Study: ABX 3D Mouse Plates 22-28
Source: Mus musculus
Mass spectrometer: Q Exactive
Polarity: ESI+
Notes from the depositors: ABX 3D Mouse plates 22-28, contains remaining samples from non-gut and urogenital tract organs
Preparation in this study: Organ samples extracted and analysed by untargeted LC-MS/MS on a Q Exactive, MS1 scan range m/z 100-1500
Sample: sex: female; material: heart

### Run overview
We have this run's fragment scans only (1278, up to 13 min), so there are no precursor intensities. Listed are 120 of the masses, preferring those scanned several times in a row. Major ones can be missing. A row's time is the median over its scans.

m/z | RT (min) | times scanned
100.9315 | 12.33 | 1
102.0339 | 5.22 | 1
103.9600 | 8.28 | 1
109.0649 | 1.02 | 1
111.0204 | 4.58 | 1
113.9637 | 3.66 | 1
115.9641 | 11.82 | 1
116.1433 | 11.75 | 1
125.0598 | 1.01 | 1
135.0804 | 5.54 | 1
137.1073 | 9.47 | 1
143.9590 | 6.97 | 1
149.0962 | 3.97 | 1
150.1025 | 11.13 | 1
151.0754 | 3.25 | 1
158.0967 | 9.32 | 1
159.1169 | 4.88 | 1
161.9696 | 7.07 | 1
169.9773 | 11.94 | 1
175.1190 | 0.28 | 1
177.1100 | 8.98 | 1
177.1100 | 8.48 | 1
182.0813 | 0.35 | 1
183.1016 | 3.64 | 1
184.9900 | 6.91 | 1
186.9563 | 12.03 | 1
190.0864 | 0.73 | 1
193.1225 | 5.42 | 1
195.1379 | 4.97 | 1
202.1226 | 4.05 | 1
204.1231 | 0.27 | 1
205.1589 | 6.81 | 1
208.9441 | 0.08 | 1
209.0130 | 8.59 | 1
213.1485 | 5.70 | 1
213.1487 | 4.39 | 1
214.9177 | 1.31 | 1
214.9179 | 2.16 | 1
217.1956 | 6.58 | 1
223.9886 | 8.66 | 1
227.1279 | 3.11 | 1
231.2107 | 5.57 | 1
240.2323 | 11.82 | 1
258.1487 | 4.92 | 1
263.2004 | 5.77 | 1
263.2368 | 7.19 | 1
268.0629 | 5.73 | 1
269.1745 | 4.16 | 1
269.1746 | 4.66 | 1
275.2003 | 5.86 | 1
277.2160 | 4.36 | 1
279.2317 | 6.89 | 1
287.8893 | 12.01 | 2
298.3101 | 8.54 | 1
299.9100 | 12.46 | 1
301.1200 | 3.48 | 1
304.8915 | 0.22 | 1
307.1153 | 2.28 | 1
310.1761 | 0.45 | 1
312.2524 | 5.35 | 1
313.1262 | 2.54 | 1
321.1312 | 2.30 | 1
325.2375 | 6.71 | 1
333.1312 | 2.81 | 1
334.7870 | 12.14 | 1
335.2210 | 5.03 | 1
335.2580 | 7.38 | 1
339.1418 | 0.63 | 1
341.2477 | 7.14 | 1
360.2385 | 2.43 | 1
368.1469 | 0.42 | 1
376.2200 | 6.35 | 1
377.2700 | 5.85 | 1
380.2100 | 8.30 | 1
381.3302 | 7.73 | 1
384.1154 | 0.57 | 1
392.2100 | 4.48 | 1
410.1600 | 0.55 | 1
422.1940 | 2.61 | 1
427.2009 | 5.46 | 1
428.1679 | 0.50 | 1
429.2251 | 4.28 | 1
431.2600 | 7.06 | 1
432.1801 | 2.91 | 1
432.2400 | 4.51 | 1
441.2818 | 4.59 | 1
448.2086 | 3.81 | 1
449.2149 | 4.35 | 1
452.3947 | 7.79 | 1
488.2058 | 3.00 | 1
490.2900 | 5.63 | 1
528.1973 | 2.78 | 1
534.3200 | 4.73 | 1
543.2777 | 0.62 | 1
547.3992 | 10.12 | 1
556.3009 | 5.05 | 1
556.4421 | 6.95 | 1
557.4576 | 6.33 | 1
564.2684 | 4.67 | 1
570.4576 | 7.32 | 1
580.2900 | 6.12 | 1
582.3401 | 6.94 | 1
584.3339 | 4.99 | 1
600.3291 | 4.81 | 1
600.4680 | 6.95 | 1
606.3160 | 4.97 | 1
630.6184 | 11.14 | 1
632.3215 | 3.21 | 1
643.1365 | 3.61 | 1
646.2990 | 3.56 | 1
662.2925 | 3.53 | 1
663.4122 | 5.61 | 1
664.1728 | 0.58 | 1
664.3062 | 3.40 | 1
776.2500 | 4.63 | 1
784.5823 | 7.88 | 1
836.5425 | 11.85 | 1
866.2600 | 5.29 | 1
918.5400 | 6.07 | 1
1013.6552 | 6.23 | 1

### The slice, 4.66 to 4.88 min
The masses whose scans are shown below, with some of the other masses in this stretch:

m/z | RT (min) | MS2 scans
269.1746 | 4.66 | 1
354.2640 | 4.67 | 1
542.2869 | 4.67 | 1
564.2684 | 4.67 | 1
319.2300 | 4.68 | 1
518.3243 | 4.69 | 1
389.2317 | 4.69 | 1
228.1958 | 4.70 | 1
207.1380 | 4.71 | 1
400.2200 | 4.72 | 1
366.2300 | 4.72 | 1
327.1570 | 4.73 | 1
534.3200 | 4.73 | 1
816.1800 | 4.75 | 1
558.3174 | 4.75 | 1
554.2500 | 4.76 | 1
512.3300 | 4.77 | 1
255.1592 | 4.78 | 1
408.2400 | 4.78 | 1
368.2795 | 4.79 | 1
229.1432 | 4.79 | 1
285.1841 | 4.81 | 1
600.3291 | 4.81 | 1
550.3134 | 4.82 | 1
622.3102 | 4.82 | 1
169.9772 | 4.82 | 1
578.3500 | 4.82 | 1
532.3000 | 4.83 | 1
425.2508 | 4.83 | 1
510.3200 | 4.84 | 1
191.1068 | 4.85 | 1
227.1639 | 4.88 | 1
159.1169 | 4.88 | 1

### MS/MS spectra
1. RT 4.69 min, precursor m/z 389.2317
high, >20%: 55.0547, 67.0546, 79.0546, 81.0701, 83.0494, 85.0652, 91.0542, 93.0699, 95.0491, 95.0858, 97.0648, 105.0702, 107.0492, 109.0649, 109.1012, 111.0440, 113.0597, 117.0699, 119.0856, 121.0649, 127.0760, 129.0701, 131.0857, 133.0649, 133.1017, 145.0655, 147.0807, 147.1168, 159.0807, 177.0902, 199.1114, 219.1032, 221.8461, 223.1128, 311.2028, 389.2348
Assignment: Tentatively the lipid FA 22:7;O3 methyl ester (C23H32O5, [M+H]+).
Peak formulas, by exact mass:
55.0547 C4H7+
67.0546 C5H7+
79.0546 C6H7+
81.0701 C6H9+
83.0494 C5H7O+
85.0652 C5H9O+
91.0542 C7H7+
93.0699 C7H9+
95.0491 C6H7O+
95.0858 C7H11+
97.0648 C6H9O+
105.0702 C8H9+
107.0492 C7H7O+
109.0649 C7H9O+
109.1012 C8H13+
111.0440 C6H7O2+
113.0597 C6H9O2+
117.0699 C9H9+
119.0856 C9H11+
121.0649 C8H9O+
127.0760 C7H11O2+
129.0701 C10H9+
131.0857 C10H11+
133.0649 C9H9O+
133.1017 C10H13+
145.0655 C10H9O+
147.0807 C10H11O+
147.1168 C11H15+
159.0807 C11H11O+
199.1114 C14H15O+ loss of C9H18O4
389.2348 C23H33O5+ (precursor)

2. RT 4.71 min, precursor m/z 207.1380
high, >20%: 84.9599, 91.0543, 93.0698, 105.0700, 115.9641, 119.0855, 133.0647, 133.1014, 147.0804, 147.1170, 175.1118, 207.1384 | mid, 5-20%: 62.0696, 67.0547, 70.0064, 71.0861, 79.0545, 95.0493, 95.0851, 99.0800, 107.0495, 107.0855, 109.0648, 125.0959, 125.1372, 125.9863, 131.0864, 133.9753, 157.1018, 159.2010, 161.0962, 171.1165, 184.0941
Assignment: Ion formula C13H19O2+; adduct and structure open.
Chance of each structure for C13H20O3 [M+H-H2O]+:
36% Methyl jasmonate, CCC=CCC1C(=O)CCC1CC(=O)OC
9% C=C(C)C1CC=C(C)C(O)(CC(=O)OC)C1
9% methyl 2-(2-hydroxy-2-adamantyl)acetate, COC(=O)CC1(O)C2CC3CC(C2)CC1C3
4% methyl 2-(5-hydroxy-2-adamantyl)acetate, COC(=O)CC1C2CC3CC1CC(O)(C3)C2
42% something else
Peak formulas, by exact mass:
67.0547 C5H7+ loss of C8H12O2
71.0861 C5H11+ loss of C8H8O2
79.0545 C6H7+ loss of C7H12O2
91.0543 C7H7+ loss of C6H12O2
93.0698 C7H9+ loss of C6H10O2
95.0493 C6H7O+ loss of C7H12O
95.0851 C7H11+ loss of C6H8O2
99.0800 C6H11O+ loss of C7H8O
105.0700 C8H9+ loss of C5H10O2
107.0495 C7H7O+ loss of C6H12O
107.0855 C8H11+ loss of C5H8O2
109.0648 C7H9O+ loss of C6H10O
119.0855 C9H11+ loss of C4H8O2
125.0959 C8H13O+ loss of C5H6O
131.0864 C10H11+ loss of C3H8O2
133.0647 C9H9O+ loss of C4H10O
133.1014 C10H13+ loss of C3H6O2
147.0804 C10H11O+ loss of C3H8O
147.1170 C11H15+ loss of C2H4O2
157.1018 C12H13+
161.0962 C11H13O+ loss of C2H6O
171.1165 C13H15+ loss of 2 H2O
175.1118 C12H15O+ loss of CH4O
207.1384 C13H19O2+ (precursor)

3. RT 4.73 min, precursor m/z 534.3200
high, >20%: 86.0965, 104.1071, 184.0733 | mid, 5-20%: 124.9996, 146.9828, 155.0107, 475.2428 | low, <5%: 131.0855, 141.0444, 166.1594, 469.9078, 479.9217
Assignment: Probably PC 18:2, C26H48NO8P, as [M+H]+.
Peak formulas, by exact mass:
86.0965 C5H12N+
104.1071 C5H14NO+
124.9996 C2H6O4P+
131.0855 C10H11+
155.0107 C3H8O5P+
166.1594 C11H20N+
184.0733 C5H15NO4P+

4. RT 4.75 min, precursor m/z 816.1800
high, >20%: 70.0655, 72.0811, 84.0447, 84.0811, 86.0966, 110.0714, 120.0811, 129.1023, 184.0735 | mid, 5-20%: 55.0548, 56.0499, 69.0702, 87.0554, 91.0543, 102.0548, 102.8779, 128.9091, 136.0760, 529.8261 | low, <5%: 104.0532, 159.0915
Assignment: Low-mass fragments fit 136.0760 C8H10NO+, 129.1023 C6H13N2O+, 120.0811 C8H10N+, 110.0714 C5H8N3+, 102.0548 C4H8NO2+, 91.0543 C7H7+, 87.0554 C3H7N2O+, 86.0966 C5H12N+, 84.0811 C5H10N+, 84.0447 C4H6NO+, 72.0811 C4H10N+, 70.0655 C4H8N+, 69.0702 C5H9+, 56.0499 C3H6N+, 55.0548 C4H7+. Often a marker: 136.0760 (tyrosine immonium), 120.0811 (phenylalanine immonium), 110.0714 (histidine immonium); isomers are possible.

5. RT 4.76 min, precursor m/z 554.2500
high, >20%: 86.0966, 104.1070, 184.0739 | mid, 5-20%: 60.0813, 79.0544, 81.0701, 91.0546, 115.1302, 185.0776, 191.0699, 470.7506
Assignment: Low-mass fragments fit 104.1070 C5H14NO+, 91.0546 C7H7+, 86.0966 C5H12N+, 81.0701 C6H9+, 79.0544 C6H7+, 60.0813 C3H10N+. Often a marker: 104.1070 (choline); isomers are possible. Formula candidates: C29H36N3O8+ 0.22.

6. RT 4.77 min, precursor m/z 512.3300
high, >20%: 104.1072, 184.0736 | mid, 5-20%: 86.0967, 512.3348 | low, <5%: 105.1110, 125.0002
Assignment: Low-mass fragments fit 104.1072 C5H14NO+, 86.0967 C5H12N+. Often a marker: 104.1072 (choline); isomers are possible.

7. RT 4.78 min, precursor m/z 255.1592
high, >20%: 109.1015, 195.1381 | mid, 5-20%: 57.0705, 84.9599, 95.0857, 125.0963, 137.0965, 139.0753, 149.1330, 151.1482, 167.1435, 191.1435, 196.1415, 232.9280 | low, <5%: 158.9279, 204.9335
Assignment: C14H23O4+; most likely C14H22O4 as [M+H]+. No structure assigned.
Peak formulas, by exact mass:
57.0705 C4H9+ loss of C10H14O4
95.0857 C7H11+ loss of C7H12O4
109.1015 C8H13+ loss of C6H10O4
125.0963 C8H13O+ loss of C6H10O3
137.0965 C9H13O+ loss of C5H10O3
139.0753 C8H11O2+ loss of C6H12O2
149.1330 C11H17+ loss of C3H6O4
151.1482 C11H19+ loss of C3H4O4
167.1435 C11H19O+ loss of C3H4O3
191.1435 C13H19O+ loss of CH2O2 + H2O
195.1381 C12H19O2+ loss of C2H4O2

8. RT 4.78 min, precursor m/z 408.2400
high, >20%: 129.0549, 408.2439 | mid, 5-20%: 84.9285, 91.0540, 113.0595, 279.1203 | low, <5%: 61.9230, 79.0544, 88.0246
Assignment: Ion formula probably C22H35ClN3O2+. A better scan would help confirm this.

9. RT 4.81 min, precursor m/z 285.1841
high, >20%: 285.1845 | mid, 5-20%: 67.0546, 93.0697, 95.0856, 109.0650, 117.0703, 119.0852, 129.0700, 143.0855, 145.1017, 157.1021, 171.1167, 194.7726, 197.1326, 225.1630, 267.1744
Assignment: Ion formula C19H25O2+; adduct and structure open.
Peak formulas, by exact mass:
67.0546 C5H7+
93.0697 C7H9+ loss of C12H16O2
95.0856 C7H11+ loss of C12H14O2
109.0650 C7H9O+ loss of C12H16O
117.0703 C9H9+ loss of C10H16O2
119.0852 C9H11+ loss of C10H14O2
129.0700 C10H9+ loss of C9H16O2
143.0855 C11H11+ loss of C8H14O2
145.1017 C11H13+ loss of C8H12O2
157.1021 C12H13+ loss of C7H12O2
171.1167 C13H15+ loss of C6H10O2
197.1326 C15H17+ loss of C4H8O2
267.1744 C19H23O+ loss of H2O
285.1845 C19H25O2+ (precursor)

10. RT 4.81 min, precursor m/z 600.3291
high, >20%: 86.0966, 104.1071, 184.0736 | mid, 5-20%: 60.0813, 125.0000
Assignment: C30H51NO9P+; most likely C30H50NO9P as [M+H]+. No structure assigned. Class: Glycerophospholipids.
Peak formulas, by exact mass:
60.0813 C3H10N+
86.0966 C5H12N+
104.1071 C5H14NO+
125.0000 C2H6O4P+
184.0736 C5H15NO4P+

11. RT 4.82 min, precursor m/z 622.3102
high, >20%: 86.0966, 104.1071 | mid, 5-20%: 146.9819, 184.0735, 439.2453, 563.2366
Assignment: Appears at about the same time as scan 10, and together they fit one molecule, C30H50NO9P, as [M+H]+ there and [M+Na]+ here. Tentatively the lipid PC 22:5;O (C30H50NO9P, [M+Na]+).
Peak formulas, by exact mass:
86.0966 C5H12N+
104.1071 C5H14NO+
146.9819 C2H5NaO4P+
563.2366 C27H41NaO9P+ loss of C3H9N

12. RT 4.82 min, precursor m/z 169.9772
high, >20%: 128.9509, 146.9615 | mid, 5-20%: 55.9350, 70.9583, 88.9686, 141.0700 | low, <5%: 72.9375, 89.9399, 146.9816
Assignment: Likely inorganic or metal-containing ion.

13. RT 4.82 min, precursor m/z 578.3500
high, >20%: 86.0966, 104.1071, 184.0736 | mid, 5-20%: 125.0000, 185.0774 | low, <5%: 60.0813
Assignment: Low-mass fragments fit 104.1071 C5H14NO+, 86.0966 C5H12N+. Often a marker: 104.1071 (choline); isomers are possible.

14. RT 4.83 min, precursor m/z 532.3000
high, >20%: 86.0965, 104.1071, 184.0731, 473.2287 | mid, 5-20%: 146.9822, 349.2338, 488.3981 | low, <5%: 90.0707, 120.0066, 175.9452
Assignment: C24H48NNaO8P+; most likely C24H48NO8P as [M+Na]+. No structure assigned.
Peak formulas, by exact mass:
86.0965 C5H12N+
104.1071 C5H14NO+
146.9822 C2H5NaO4P+
349.2338 C19H34NaO4+ loss of C5H14NO4P
473.2287 C21H39NaO8P+ loss of C3H9N

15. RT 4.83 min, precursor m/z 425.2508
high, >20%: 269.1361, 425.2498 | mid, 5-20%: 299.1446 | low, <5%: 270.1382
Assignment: Ion formula probably C21H38NaO7+. A better scan would help confirm this.
Peak formulas, by exact mass:
269.1361 C12H22NaO5+ loss of C9H16O2
425.2498 C21H38NaO7+ (precursor)

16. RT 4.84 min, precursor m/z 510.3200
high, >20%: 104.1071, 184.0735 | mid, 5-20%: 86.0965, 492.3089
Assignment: Comes out with scan 14, and together they fit one molecule, C24H48NO8P, as [M+Na]+ there and [M+H]+ here. Tentatively the lipid LPC 16:1;O (C24H48NO8P, [M+H]+).
Peak formulas, by exact mass:
86.0965 C5H12N+
104.1071 C5H14NO+
184.0735 C5H15NO4P+
492.3089 C24H47NO7P+ loss of H2O

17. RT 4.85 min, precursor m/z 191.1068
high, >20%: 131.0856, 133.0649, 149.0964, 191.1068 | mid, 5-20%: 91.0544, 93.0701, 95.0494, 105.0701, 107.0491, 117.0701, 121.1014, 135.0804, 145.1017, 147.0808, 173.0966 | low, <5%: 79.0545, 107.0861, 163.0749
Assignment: Ion formula C12H15O2+; adduct and structure open.
Chance of each structure for C12H16O3 [M+H-H2O]+:
4% CC(=O)CCCC=CC1CC=CC(=O)O1 (in silico)
4% 1-[(2R,5S)-5-(furan-3-yl)-2-methyloxolan-2-yl]propan-2-one, CC(=O)CC1(C)CCC(c2ccoc2)O1
4% 2-[4-oxo-5-[(Z)-pent-2-enyl]cyclopent-2-en-1-yl]acetic acid, CCC=CCC1C(=O)C=CC1CC(=O)O
88% something else
Peak formulas, by exact mass:
91.0544 C7H7+ loss of C5H8O2
93.0701 C7H9+ loss of C5H6O2
95.0494 C6H7O+ loss of C6H8O
105.0701 C8H9+ loss of C4H6O2
107.0491 C7H7O+ loss of C5H8O
117.0701 C9H9+ loss of C3H6O2
121.1014 C9H13+ loss of C3H2O2
131.0856 C10H11+ loss of C2H4O2
133.0649 C9H9O+ loss of C3H6O
135.0804 C9H11O+ loss of C3H4O
145.1017 C11H13+ loss of CH2O2
147.0808 C10H11O+ loss of C2H4O
149.0964 C10H13O+ loss of C2H2O
173.0966 C12H13O+ loss of H2O
191.1068 C12H15O2+ (precursor)

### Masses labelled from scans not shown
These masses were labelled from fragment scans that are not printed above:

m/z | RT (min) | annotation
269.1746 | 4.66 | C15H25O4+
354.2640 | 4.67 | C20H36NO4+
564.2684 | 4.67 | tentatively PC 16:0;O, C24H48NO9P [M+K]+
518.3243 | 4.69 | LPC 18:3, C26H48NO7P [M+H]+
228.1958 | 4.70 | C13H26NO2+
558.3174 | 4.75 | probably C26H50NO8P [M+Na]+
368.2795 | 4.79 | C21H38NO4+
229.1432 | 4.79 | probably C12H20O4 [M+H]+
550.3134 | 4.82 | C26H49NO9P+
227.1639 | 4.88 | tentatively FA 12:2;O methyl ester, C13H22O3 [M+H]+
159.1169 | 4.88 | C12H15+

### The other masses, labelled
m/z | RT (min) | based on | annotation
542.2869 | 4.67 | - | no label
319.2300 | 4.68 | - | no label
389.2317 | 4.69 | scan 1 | tentatively FA 22:7;O3 methyl ester, C23H32O5 [M+H]+
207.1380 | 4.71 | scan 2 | C13H19O2+
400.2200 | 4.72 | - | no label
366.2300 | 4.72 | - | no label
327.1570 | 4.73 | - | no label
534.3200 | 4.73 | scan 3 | likely PC 18:2, C26H48NO8P [M+H]+
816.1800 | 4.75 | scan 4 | no label
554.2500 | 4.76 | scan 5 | no label
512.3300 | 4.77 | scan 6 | no label
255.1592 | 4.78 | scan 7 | probably C14H22O4 [M+H]+
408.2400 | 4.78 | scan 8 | tentatively C22H35ClN3O2+
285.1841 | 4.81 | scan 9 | C19H25O2+
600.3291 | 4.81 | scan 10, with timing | probably [M+H]+ of the molecule that gives 622.3102 (tentatively PC 22:5;O)
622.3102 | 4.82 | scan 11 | tentatively PC 22:5;O, C30H50NO9P [M+Na]+
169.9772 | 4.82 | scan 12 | probably an inorganic or metal-containing ion
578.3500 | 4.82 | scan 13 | no label
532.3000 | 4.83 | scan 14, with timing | probably [M+Na]+ of the molecule that gives 510.3200 (tentatively LPC 16:1;O)
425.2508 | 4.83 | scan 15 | tentatively C21H38NaO7+
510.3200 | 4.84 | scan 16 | tentatively LPC 16:1;O, C24H48NO8P [M+H]+
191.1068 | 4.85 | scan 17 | C12H15O2+

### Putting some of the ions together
- At 4.82 min, 2 masses probably come from one molecule, tentatively PC 22:5;O (C30H50NO9P): 622.3102 [M+Na]+ and 600.3291 [M+H]+.
- At 4.84 min, 2 masses probably come from one molecule, tentatively LPC 16:1;O (C24H48NO8P): 510.3200 [M+H]+ and 532.3000 [M+Na]+.